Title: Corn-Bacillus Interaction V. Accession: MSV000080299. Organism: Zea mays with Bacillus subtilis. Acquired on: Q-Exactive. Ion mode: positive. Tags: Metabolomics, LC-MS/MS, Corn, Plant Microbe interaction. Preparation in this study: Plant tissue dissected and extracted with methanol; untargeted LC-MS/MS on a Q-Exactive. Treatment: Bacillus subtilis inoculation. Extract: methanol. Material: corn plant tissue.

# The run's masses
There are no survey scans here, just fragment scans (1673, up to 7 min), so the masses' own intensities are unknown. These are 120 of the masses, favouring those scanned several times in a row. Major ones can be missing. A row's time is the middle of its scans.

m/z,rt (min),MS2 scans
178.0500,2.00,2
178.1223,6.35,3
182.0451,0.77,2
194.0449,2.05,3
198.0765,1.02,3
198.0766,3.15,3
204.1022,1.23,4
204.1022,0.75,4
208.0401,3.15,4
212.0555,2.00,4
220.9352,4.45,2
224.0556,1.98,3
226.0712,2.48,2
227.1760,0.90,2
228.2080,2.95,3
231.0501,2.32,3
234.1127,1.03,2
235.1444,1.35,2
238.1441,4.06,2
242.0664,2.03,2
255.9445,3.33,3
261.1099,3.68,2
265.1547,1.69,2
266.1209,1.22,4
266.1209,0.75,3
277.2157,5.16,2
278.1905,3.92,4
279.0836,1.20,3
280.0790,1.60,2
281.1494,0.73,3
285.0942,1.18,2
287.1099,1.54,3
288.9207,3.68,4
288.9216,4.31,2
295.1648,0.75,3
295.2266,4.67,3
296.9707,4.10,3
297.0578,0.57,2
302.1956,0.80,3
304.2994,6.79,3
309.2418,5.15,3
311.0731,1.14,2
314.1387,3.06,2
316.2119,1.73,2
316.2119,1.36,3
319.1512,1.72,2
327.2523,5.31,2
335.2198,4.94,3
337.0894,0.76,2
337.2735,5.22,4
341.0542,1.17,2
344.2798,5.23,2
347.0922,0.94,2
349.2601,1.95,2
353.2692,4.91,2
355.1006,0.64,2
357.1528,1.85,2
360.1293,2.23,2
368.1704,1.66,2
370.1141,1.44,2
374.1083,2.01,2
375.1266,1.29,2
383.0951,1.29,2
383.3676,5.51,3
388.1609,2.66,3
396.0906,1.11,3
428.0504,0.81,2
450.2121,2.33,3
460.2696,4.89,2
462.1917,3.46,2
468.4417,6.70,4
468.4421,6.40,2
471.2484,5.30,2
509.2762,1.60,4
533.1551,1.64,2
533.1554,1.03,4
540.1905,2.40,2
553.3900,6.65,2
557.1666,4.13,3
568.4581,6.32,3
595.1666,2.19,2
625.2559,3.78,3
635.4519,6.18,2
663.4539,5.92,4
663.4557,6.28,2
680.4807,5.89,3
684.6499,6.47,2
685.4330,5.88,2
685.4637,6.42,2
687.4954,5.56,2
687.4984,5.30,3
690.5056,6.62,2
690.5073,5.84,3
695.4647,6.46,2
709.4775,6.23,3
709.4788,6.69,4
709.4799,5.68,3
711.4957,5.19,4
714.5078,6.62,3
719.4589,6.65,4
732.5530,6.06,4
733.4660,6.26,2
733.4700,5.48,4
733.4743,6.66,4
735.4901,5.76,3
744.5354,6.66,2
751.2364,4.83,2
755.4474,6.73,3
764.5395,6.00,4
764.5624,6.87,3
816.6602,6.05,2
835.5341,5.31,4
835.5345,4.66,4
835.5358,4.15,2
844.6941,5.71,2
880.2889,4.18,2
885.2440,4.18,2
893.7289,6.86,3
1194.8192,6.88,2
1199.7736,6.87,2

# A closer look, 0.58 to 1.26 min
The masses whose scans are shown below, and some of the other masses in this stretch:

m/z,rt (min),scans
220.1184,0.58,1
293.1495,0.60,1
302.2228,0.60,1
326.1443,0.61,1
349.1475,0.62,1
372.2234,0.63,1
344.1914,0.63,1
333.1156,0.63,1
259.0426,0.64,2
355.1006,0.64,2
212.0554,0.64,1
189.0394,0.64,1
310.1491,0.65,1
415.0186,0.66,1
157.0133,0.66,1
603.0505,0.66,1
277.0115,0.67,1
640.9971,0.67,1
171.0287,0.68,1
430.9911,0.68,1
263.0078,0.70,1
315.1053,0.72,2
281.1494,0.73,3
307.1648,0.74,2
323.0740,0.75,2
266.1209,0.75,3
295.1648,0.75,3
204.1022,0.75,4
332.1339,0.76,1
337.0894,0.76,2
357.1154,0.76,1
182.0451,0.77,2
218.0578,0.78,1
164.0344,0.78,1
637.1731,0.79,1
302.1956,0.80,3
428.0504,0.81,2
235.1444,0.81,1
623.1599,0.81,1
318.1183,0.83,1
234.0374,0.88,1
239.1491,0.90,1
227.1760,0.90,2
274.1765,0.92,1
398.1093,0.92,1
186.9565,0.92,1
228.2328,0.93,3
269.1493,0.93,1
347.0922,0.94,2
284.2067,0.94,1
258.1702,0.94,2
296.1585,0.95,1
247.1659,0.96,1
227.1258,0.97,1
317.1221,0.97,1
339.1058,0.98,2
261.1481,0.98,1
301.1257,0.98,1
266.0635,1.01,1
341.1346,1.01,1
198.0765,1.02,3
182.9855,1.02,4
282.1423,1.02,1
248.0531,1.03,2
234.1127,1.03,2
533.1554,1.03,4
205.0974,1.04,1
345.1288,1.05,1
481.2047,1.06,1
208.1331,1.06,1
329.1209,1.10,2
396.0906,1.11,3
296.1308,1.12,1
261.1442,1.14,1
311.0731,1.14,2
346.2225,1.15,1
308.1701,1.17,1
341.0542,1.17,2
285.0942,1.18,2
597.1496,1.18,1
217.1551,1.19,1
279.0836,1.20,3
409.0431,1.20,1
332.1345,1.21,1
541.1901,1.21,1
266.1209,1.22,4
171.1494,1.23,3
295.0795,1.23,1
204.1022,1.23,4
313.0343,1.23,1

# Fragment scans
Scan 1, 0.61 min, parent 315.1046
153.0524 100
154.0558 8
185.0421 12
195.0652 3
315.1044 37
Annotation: Ion C12H20NaO8+, likely [M+Na]+ of C12H20O8; structure open. A better scan would help confirm this.
Peaks:
- 153.0524 C6H10NaO3+
- 185.0421 C6H10NaO5+
- 315.1044 C12H20NaO8+ precursor

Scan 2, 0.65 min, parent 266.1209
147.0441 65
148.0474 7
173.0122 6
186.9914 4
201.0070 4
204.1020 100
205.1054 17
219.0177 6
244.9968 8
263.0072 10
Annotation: Candidate ion formulas, none certain: C14H20NO2S+ 0.51. Top candidate: [M+H]+ of C14H19NO2S. If C14H20NO2S+: assigned ions: 204.1020 C12H14NO2+, 147.0441 C9H7O2+. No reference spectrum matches.

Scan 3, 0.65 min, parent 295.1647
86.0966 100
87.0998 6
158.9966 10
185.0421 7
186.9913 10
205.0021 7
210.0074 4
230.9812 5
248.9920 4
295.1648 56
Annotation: Best ion formula, uncertain: C15H23N2O4+. A better scan would help confirm this.
Candidates for C15H22N2O4 [M+H]+, with the chance of each:
- H-Leu-Tyr-OH, CC(C)CC(N)C(=O)NC(Cc1ccc(O)cc1)C(=O)O 0.11
- Ile-Tyr, CCC(C)C(N)C(=O)NC(Cc1ccc(O)cc1)C(=O)O 0.08
- something else 0.81
Peaks:
- 86.0966 C5H12N+
- 295.1648 C15H23N2O4+ precursor

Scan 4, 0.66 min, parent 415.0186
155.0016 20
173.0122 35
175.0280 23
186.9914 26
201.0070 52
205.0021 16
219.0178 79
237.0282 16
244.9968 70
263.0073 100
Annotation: Reads as metal adduct ion.

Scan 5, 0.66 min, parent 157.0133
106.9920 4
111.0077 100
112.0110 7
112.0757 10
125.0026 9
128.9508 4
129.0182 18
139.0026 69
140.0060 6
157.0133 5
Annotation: Composition C6H5O5+; not identified further. A better scan would help confirm this.
Peaks:
- 111.0077 C5H3O3+ (CH2O2 lost)
- 129.0182 C5H5O4+ (CO lost)
- 157.0133 C6H5O5+ precursor

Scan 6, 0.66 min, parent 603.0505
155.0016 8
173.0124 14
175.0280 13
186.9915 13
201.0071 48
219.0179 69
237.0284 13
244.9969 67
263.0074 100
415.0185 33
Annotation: Candidate ion formulas, none certain: C24H21NaO15P+ 0.15; C19H25O18P2+ 0.08. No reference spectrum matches.

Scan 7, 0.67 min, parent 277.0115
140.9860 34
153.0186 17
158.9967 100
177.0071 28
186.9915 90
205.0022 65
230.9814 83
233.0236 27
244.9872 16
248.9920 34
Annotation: Candidate ion formulas, none certain: C6H12N2NaO5P2+ 0.09. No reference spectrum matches.

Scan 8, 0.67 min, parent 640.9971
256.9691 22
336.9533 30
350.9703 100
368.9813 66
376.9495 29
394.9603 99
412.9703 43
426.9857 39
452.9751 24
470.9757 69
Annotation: Reads as inorganic or metal-containing ion.

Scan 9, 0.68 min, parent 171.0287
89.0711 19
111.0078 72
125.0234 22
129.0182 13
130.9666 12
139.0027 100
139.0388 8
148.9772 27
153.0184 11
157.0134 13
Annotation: Ion C7H7O5+, likely [M+H]+ of C7H6O5; structure open.
Candidates for C7H6O5 [M+H]+, with the chance of each:
- methyl 2-(2,5-dioxofuran-3-yl)acetate, COC(=O)CC1=CC(=O)OC1=O 0.35
- something else 0.65
Peaks:
- 111.0078 C5H3O3+ (C2H4O2 lost)
- 125.0234 C6H5O3+ (CH2O2 lost)
- 129.0182 C5H5O4+ (C2H2O lost)
- 153.0184 C7H5O4+ (H2O lost)
- 157.0134 C6H5O5+ (CH2 lost)

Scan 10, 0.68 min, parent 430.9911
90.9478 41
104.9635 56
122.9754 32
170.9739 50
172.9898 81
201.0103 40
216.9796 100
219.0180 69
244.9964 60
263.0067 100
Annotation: Candidate ion formulas, none certain: C9H12N4O12PS+ 0.15. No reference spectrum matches.

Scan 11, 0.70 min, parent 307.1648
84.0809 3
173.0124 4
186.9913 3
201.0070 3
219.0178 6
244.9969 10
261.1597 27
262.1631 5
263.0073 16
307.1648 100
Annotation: Likely calcium adduct ion: CaC10H27N4O4+.

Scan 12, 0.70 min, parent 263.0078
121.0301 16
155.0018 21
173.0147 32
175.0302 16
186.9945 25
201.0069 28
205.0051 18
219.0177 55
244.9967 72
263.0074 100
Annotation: Likely iron adduct ion: FeC5H11N4O5+.

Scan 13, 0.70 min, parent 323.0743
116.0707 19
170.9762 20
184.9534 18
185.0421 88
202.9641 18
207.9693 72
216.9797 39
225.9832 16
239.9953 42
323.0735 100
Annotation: Ion C13H16NaO8+, likely [M+Na]+ of C13H16O8; structure open. Some main peaks are unassigned, so the spectrum may be mixed.

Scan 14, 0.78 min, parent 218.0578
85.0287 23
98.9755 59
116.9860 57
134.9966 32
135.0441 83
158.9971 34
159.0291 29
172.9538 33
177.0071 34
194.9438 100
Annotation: Low-mass fragments fit 85.0287 C4H5O2+. No confident formula. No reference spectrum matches.

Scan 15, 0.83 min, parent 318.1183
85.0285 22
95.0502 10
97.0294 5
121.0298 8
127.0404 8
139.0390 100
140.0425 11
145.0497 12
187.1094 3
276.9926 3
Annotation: Comes out with scan 13, and together they fit one molecule, C13H16O8, as [M+Na]+ there and [M+NH4]+ here. Tentatively Benzoic acid + 1O, O-Hex, O=C(O)c1ccc(OC2OC(CO)C(O)C(O)C2O)cc1 or a related isomer (C13H16O8, [M+NH4]+). A better scan would help confirm this.
Candidates for C13H16O8 [M+NH4]+, with the chance of each:
- Benzoic acid + 1O, O-Hex, O=C(O)c1ccc(OC2OC(CO)C(O)C(O)C2O)cc1 0.13
- glucosyl salicylate, O=C(OC1OC(CO)C(O)C(O)C1O)c1ccccc1O 0.04
- 1-(4-Hydroxybenzoyl)glucose, O=C(OC1OC(CO)C(O)C(O)C1O)c1ccc(O)cc1 0.03
- something else 0.80
Peaks:
- 85.0285 C4H5O2+
- 95.0502 C6H7O+
- 97.0294 C5H5O2+
- 139.0390 C7H7O3+
- 145.0497 C6H9O4+

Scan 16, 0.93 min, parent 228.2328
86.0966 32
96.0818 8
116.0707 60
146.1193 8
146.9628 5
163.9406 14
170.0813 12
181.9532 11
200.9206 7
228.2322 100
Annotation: Best ion formula, uncertain: C14H30NO+. A better scan would help confirm this.

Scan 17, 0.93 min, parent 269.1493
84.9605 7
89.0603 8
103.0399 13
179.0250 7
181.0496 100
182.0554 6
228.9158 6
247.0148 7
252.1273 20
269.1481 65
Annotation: Low-mass fragments fit 89.0603 C4H9O2+. Candidate ion formulas, none certain: C13H21N2O4+ 0.11. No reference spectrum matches.

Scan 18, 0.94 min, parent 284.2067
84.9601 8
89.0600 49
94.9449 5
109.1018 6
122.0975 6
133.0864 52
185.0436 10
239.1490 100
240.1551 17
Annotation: [M+NH4]+ of C12H26O6; best candidate, uncertain: 3,6,9,12,15-Pentaoxaheptadecan-1-ol, CCOCCOCCOCCOCCOCCO.
Candidates for C12H26O6 [M+NH4]+, with the chance of each:
- 3,6,9,12,15-Pentaoxaheptadecan-1-ol, CCOCCOCCOCCOCCOCCO 0.53
- something else 0.47
Peaks:
- 89.0600 C4H9O2+
- 109.1018 C8H13+
- 133.0864 C6H13O3+
- 239.1490 C10H23O6+ (C2H7N lost)

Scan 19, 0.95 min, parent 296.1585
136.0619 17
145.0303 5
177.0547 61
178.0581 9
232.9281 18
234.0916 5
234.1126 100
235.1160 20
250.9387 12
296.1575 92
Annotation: Composition C12H23N3NaO4+; not identified further. This ion alone may not settle the call.

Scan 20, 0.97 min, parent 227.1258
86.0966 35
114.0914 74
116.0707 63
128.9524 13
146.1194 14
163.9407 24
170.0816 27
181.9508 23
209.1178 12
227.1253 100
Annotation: Low-mass fragments fit 170.0816 C8H12NO3+, 86.0966 C5H12N+. No confident formula. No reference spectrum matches.

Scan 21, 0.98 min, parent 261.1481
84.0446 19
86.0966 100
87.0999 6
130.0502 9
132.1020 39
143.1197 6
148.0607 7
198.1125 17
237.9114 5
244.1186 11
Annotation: Low-mass fragments fit 86.0966 C5H12N+, 84.0446 C4H6NO+. No confident formula. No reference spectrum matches.

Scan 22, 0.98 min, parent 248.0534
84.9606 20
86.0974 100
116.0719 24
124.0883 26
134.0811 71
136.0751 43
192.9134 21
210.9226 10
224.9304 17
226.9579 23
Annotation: Best ion formula, uncertain: C10H11NNaO5+. This ion alone may not settle the call. Some main peaks are unassigned, so the spectrum may be mixed.

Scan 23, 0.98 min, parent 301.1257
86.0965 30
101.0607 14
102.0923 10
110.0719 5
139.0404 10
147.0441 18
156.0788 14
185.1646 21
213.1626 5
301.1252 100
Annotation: Low-mass fragments fit 86.0965 C5H12N+. No confident formula. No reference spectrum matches.

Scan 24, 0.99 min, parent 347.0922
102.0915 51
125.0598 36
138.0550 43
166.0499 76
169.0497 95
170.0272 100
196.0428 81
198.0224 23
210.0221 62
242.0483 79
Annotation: Ion C13H19N2O7S+, likely [M+H]+ of C13H18N2O7S; structure open. A better scan would help confirm this.
Peaks:
- 102.0915 C5H12NO+
- 125.0598 C7H9O2+
- 138.0550 C7H8NO2+
- 166.0499 C8H8NO3+
- 169.0497 C8H9O4+
- 170.0272 C7H8NO2S+
- 196.0428 C9H10NO2S+
- 198.0224 C8H8NO3S+
- 210.0221 C9H8NO3S+
- 242.0483 C10H12NO4S+

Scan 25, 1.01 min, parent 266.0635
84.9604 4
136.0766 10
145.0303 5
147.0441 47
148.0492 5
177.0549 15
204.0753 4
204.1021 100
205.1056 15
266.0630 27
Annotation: Best ion formula, uncertain: C10H13NNaO6+. This ion alone may not settle the call. Some main peaks are unassigned, so the spectrum may be mixed.

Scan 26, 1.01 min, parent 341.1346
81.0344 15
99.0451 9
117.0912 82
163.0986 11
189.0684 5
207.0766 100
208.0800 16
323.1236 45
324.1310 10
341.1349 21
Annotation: Best ion formula, uncertain: C15H21N2O7+.
Peaks:
- 81.0344 C5H5O+
- 99.0451 C5H7O2+
- 117.0912 C6H13O2+
- 163.0986 C10H13NO+•
- 207.0766 C10H11N2O3+
- 323.1236 C15H19N2O6+ (H2O lost)
- 341.1349 C15H21N2O7+ precursor

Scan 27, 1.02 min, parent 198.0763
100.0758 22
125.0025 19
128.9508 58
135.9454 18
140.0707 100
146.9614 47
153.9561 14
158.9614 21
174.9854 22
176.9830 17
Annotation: Best ion formula, uncertain: C9H12NO4+. A better scan would help confirm this. Some main peaks are unassigned, so the spectrum may be mixed.

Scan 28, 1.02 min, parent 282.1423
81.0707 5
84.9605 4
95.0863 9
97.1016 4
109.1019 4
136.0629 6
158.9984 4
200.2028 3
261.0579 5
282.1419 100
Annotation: Low-mass fragments fit 97.1016 C7H13+, 95.0863 C7H11+, 81.0707 C6H9+. No confident formula. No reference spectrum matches.

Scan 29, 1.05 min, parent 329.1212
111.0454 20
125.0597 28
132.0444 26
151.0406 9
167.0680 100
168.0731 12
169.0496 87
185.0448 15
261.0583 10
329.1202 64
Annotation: Ion C13H22NaO8+, likely [M+Na]+ of C13H22O8; structure open.
Peaks:
- 125.0597 C7H9O2+
- 167.0680 C7H12NaO3+
- 169.0496 C8H9O4+
- 185.0448 C8H9O5+
- 261.0583 C8H14NaO8+ (C5H8 lost)
- 329.1202 C13H22NaO8+ precursor

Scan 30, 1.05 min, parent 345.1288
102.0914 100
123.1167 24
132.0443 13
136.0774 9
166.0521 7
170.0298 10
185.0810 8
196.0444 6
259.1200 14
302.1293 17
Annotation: Low-mass fragments fit 123.1167 C9H15+, 102.0914 C5H12NO+. No confident formula. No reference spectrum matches.

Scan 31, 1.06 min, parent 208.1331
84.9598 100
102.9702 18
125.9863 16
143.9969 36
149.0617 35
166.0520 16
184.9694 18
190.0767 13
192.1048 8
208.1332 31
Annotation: Best ion formula, uncertain: C12H18NO2+. Some main peaks are unassigned, so the spectrum may be mixed.

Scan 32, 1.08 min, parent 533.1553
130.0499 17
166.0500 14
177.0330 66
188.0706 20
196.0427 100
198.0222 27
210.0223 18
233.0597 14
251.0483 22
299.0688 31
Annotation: Ion C20H29N4O11S+, likely [M+H]+ of C20H28N4O11S; structure open.
Peaks:
- 130.0499 C5H8NO3+
- 166.0500 C8H8NO3+
- 188.0706 C11H10NO2+
- 196.0427 C9H10NO2S+
- 198.0222 C8H8NO3S+
- 210.0223 C9H8NO3S+
- 299.0688 C12H15N2O5S+

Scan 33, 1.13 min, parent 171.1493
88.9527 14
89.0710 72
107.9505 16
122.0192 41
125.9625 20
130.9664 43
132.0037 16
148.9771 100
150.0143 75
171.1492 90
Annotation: Best ion formula, uncertain: C9H19N2O+. A better scan would help confirm this. Some main peaks are unassigned, so the spectrum may be mixed.

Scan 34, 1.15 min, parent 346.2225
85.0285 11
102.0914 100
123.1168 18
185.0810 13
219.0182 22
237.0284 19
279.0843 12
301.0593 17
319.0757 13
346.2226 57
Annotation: Best ion formula, uncertain: C17H32NO6+.
Peaks:
- 85.0285 C4H5O2+
- 102.0914 C5H12NO+
- 123.1168 C9H15+
- 185.0810 C9H13O4+
- 346.2226 C17H32NO6+ precursor

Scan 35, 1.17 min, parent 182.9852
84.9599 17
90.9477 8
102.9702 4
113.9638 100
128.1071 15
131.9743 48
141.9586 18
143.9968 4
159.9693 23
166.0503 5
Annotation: Reads as inorganic or metal-containing ion.

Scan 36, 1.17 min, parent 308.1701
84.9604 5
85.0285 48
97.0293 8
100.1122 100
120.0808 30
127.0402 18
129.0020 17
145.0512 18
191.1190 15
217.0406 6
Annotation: Ion C13H26NO7+, likely [M+H]+ of C13H25NO7; structure open. A better scan would help confirm this.
Peaks:
- 85.0285 C4H5O2+
- 97.0293 C5H5O2+
- 100.1122 C6H14N+
- 120.0808 C8H10N+

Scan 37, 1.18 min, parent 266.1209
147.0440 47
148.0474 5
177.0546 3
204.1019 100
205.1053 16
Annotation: Ion C14H20NO2S+, likely [M]+ of C14H20NO2S; structure open.
Candidates for C14H20NO2S [M]+, with the chance of each:
- C[S+](C)CCCNC(=O)C=Cc1ccc(O)cc1 (in silico) 0.24
- something else 0.76
Peaks:
- 147.0440 C9H7O2+
- 204.1019 C12H14NO2+ (C2H6S lost)

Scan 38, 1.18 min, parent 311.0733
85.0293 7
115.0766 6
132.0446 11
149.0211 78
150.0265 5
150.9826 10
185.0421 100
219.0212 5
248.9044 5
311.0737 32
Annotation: Ion C12H16NaO8+, likely [M+Na]+ of C12H16O8; structure open.
Peaks:
- 85.0293 C4H5O2+
- 149.0211 C6H6NaO3+
- 185.0421 C6H10NaO5+
- 311.0737 C12H16NaO8+ precursor

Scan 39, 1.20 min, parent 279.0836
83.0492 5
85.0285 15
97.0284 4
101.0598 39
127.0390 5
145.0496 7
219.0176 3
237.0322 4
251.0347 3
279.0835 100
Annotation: Tentatively phenylglucoside, OCC1OC(Oc2ccccc2)C(O)C(O)C1O or a related isomer (C12H16O6, [M+Na]+). This ion alone may not settle the call.
Peaks:
- 83.0492 C5H7O+
- 85.0285 C4H5O2+
- 97.0284 C5H5O2+
- 101.0598 C5H9O2+
- 127.0390 C6H7O3+
- 145.0496 C6H9O4+
- 279.0835 C12H16NaO6+ precursor

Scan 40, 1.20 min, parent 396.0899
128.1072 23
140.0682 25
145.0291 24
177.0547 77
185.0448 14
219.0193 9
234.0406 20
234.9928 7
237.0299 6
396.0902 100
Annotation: Best ion formula, uncertain: C15H19NNaO10+. A better scan would help confirm this.
Candidates for C15H19NO10 [M+Na]+, with the chance of each:
- DIMBOA + O-Hex, COc1ccc2c(c1)OC(OC1OC(CO)C(O)C(O)C1O)C(=O)N2O 0.20
- something else 0.80
Peaks:
- 128.1072 C7H14NO+
- 140.0682 C5H11NNaO2+
- 145.0291 C9H5O2+
- 177.0547 C10H9O3+
- 185.0448 C8H9O5+
- 234.0406 C11H8NO5+
- 396.0902 C15H19NNaO10+ precursor

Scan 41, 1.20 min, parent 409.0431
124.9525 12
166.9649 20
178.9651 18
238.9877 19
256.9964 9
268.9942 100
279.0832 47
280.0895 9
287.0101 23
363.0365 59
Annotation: Losses from the precursor: CH2O2 to 363.0365. No confident formula. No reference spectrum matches.

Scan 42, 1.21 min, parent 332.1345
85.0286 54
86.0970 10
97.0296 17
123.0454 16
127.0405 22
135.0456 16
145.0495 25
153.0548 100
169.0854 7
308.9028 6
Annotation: Best ion formula, uncertain: C14H22NO8+. A better scan would help confirm this.
Peaks:
- 85.0286 C4H5O2+
- 86.0970 C5H12N+
- 145.0495 C6H9O4+
- 153.0548 C8H9O3+
- 169.0854 C9H13O3+

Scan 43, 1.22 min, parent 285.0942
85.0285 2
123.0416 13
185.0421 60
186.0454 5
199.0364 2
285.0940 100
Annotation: Best ion formula, uncertain: C11H18NaO7+.
Candidates for C11H18O7 [M+Na]+, with the chance of each:
- CC(C)=CC(=O)OC1OC(CO)C(O)C(O)C1O 0.12
- CC=C(C)C(=O)OC1OC(CO)C(O)C(O)C1O (in silico) 0.05
- something else 0.83
Peaks:
- 123.0416 C5H8NaO2+
- 185.0421 C6H10NaO5+
- 285.0940 C11H18NaO7+ precursor

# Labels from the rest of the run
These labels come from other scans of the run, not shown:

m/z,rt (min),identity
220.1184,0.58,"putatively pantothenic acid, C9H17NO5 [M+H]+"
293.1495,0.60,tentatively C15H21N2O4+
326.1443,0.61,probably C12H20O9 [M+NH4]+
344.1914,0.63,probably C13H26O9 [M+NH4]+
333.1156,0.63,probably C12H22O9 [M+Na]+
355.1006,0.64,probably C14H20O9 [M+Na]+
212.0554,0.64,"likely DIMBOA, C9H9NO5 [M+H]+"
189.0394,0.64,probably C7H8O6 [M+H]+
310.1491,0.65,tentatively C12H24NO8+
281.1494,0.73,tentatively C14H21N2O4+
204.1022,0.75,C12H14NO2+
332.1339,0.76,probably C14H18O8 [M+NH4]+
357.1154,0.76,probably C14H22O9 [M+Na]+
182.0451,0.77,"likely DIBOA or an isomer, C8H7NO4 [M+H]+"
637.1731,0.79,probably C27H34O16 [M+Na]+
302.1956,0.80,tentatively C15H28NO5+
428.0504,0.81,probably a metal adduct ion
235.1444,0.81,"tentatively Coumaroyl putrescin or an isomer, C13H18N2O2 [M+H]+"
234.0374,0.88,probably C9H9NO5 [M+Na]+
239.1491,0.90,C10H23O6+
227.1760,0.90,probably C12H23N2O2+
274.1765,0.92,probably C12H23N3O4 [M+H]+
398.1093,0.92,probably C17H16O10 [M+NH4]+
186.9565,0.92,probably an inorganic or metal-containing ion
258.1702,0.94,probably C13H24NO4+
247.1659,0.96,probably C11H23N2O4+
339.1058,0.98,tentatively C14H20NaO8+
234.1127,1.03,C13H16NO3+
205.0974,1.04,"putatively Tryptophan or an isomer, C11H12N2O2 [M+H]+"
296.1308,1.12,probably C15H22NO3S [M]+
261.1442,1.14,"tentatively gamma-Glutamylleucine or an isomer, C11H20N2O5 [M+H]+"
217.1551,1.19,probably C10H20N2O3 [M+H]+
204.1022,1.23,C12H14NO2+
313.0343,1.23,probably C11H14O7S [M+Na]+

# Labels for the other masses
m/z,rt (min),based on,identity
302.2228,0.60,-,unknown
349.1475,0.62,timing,probably [M+Na]+ of the molecule that gives 344.1914 (C13H26O9)
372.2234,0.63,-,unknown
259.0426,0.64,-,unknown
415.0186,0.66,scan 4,probably a metal adduct ion
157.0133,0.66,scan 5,probably C6H5O5+
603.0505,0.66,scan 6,unknown
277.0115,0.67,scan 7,unknown
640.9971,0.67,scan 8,probably an inorganic or metal-containing ion
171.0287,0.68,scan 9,probably C7H6O5 [M+H]+
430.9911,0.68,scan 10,unknown
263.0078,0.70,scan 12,probably an iron adduct ion
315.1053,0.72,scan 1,probably C12H20O8 [M+Na]+
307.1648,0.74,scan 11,probably a calcium adduct ion
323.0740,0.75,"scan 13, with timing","probably [M+Na]+ of the molecule that gives 318.1183 (tentatively Benzoic acid + 1O, O-Hex or an isomer)"
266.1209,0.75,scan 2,unknown
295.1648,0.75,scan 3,tentatively C15H23N2O4+
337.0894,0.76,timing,probably [M+Na]+ of the molecule that gives 332.1339 (C14H18O8)
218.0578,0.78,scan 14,unknown
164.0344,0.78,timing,probably [M+H-H2O]+ of the molecule that gives 182.0451 (likely DIBOA or an isomer)
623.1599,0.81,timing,"probably [2M+Na]+ of the molecule that gives 318.1183 (tentatively Benzoic acid + 1O, O-Hex or an isomer)"
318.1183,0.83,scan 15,"tentatively Benzoic acid + 1O, O-Hex or an isomer, C13H16O8 [M+NH4]+"
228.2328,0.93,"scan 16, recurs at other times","tentatively C14H30NO+ (perhaps background, or a peak's tail)"
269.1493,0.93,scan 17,unknown
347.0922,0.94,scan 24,probably C13H18N2O7S [M+H]+
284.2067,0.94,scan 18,"tentatively 3,6,9,12,15-Pentaoxaheptadecan-1-ol, C12H26O6 [M+NH4]+, usually a lab contaminant"
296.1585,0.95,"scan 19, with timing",probably [M+Na]+ of the molecule that gives 274.1765 (C12H23N3O4)
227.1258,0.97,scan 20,unknown
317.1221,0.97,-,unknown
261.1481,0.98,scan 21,unknown
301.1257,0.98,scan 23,unknown
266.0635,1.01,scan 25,tentatively C10H13NNaO6+ (the spectrum may be mixed)
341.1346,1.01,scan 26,tentatively C15H21N2O7+
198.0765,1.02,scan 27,tentatively C9H12NO4+ (the spectrum may be mixed)
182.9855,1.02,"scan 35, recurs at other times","probably an inorganic or metal-containing ion (perhaps background, or a peak's tail)"
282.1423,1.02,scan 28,unknown
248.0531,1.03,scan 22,tentatively C10H11NNaO5+ (the spectrum may be mixed)
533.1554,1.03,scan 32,probably C20H28N4O11S [M+H]+
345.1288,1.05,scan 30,unknown
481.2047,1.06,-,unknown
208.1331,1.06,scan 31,tentatively C12H18NO2+ (the spectrum may be mixed)
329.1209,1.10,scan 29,probably C13H22O8 [M+Na]+
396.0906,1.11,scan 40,tentatively C15H19NNaO10+
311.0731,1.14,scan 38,probably C12H16O8 [M+Na]+
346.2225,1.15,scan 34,tentatively C17H32NO6+
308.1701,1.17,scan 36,probably C13H25NO7 [M+H]+
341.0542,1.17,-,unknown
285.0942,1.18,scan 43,tentatively C11H18NaO7+
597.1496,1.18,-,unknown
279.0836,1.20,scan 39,"tentatively phenylglucoside or an isomer, C12H16O6 [M+Na]+"
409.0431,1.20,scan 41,unknown
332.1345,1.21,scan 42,tentatively C14H22NO8+
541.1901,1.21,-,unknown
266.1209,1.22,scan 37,probably C14H20NO2S [M]+
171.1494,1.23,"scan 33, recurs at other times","tentatively C9H19N2O+ (the spectrum may be mixed) (perhaps background, or a peak's tail)"
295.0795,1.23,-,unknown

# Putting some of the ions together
- At 0.63 min, 2 masses probably come from one molecule, C13H26O9: 344.1914 [M+NH4]+ and 349.1475 [M+Na]+.
- At 0.76 min, 2 masses probably come from one molecule, C14H18O8: 332.1339 [M+NH4]+ and 337.0894 [M+Na]+.
- At 0.77 min, 2 masses probably come from one molecule, likely DIBOA or an isomer (C8H7NO4): 182.0451 [M+H]+ and 164.0344 [M+H-H2O]+.
- At 0.83 min, 3 masses probably come from one molecule, tentatively Benzoic acid + 1O, O-Hex or an isomer (C13H16O8): 318.1183 [M+NH4]+, 323.0740 [M+Na]+ and 623.1599 [2M+Na]+.
- At 0.92 min, 2 masses probably come from one molecule, C12H23N3O4: 274.1765 [M+H]+ and 296.1585 [M+Na]+.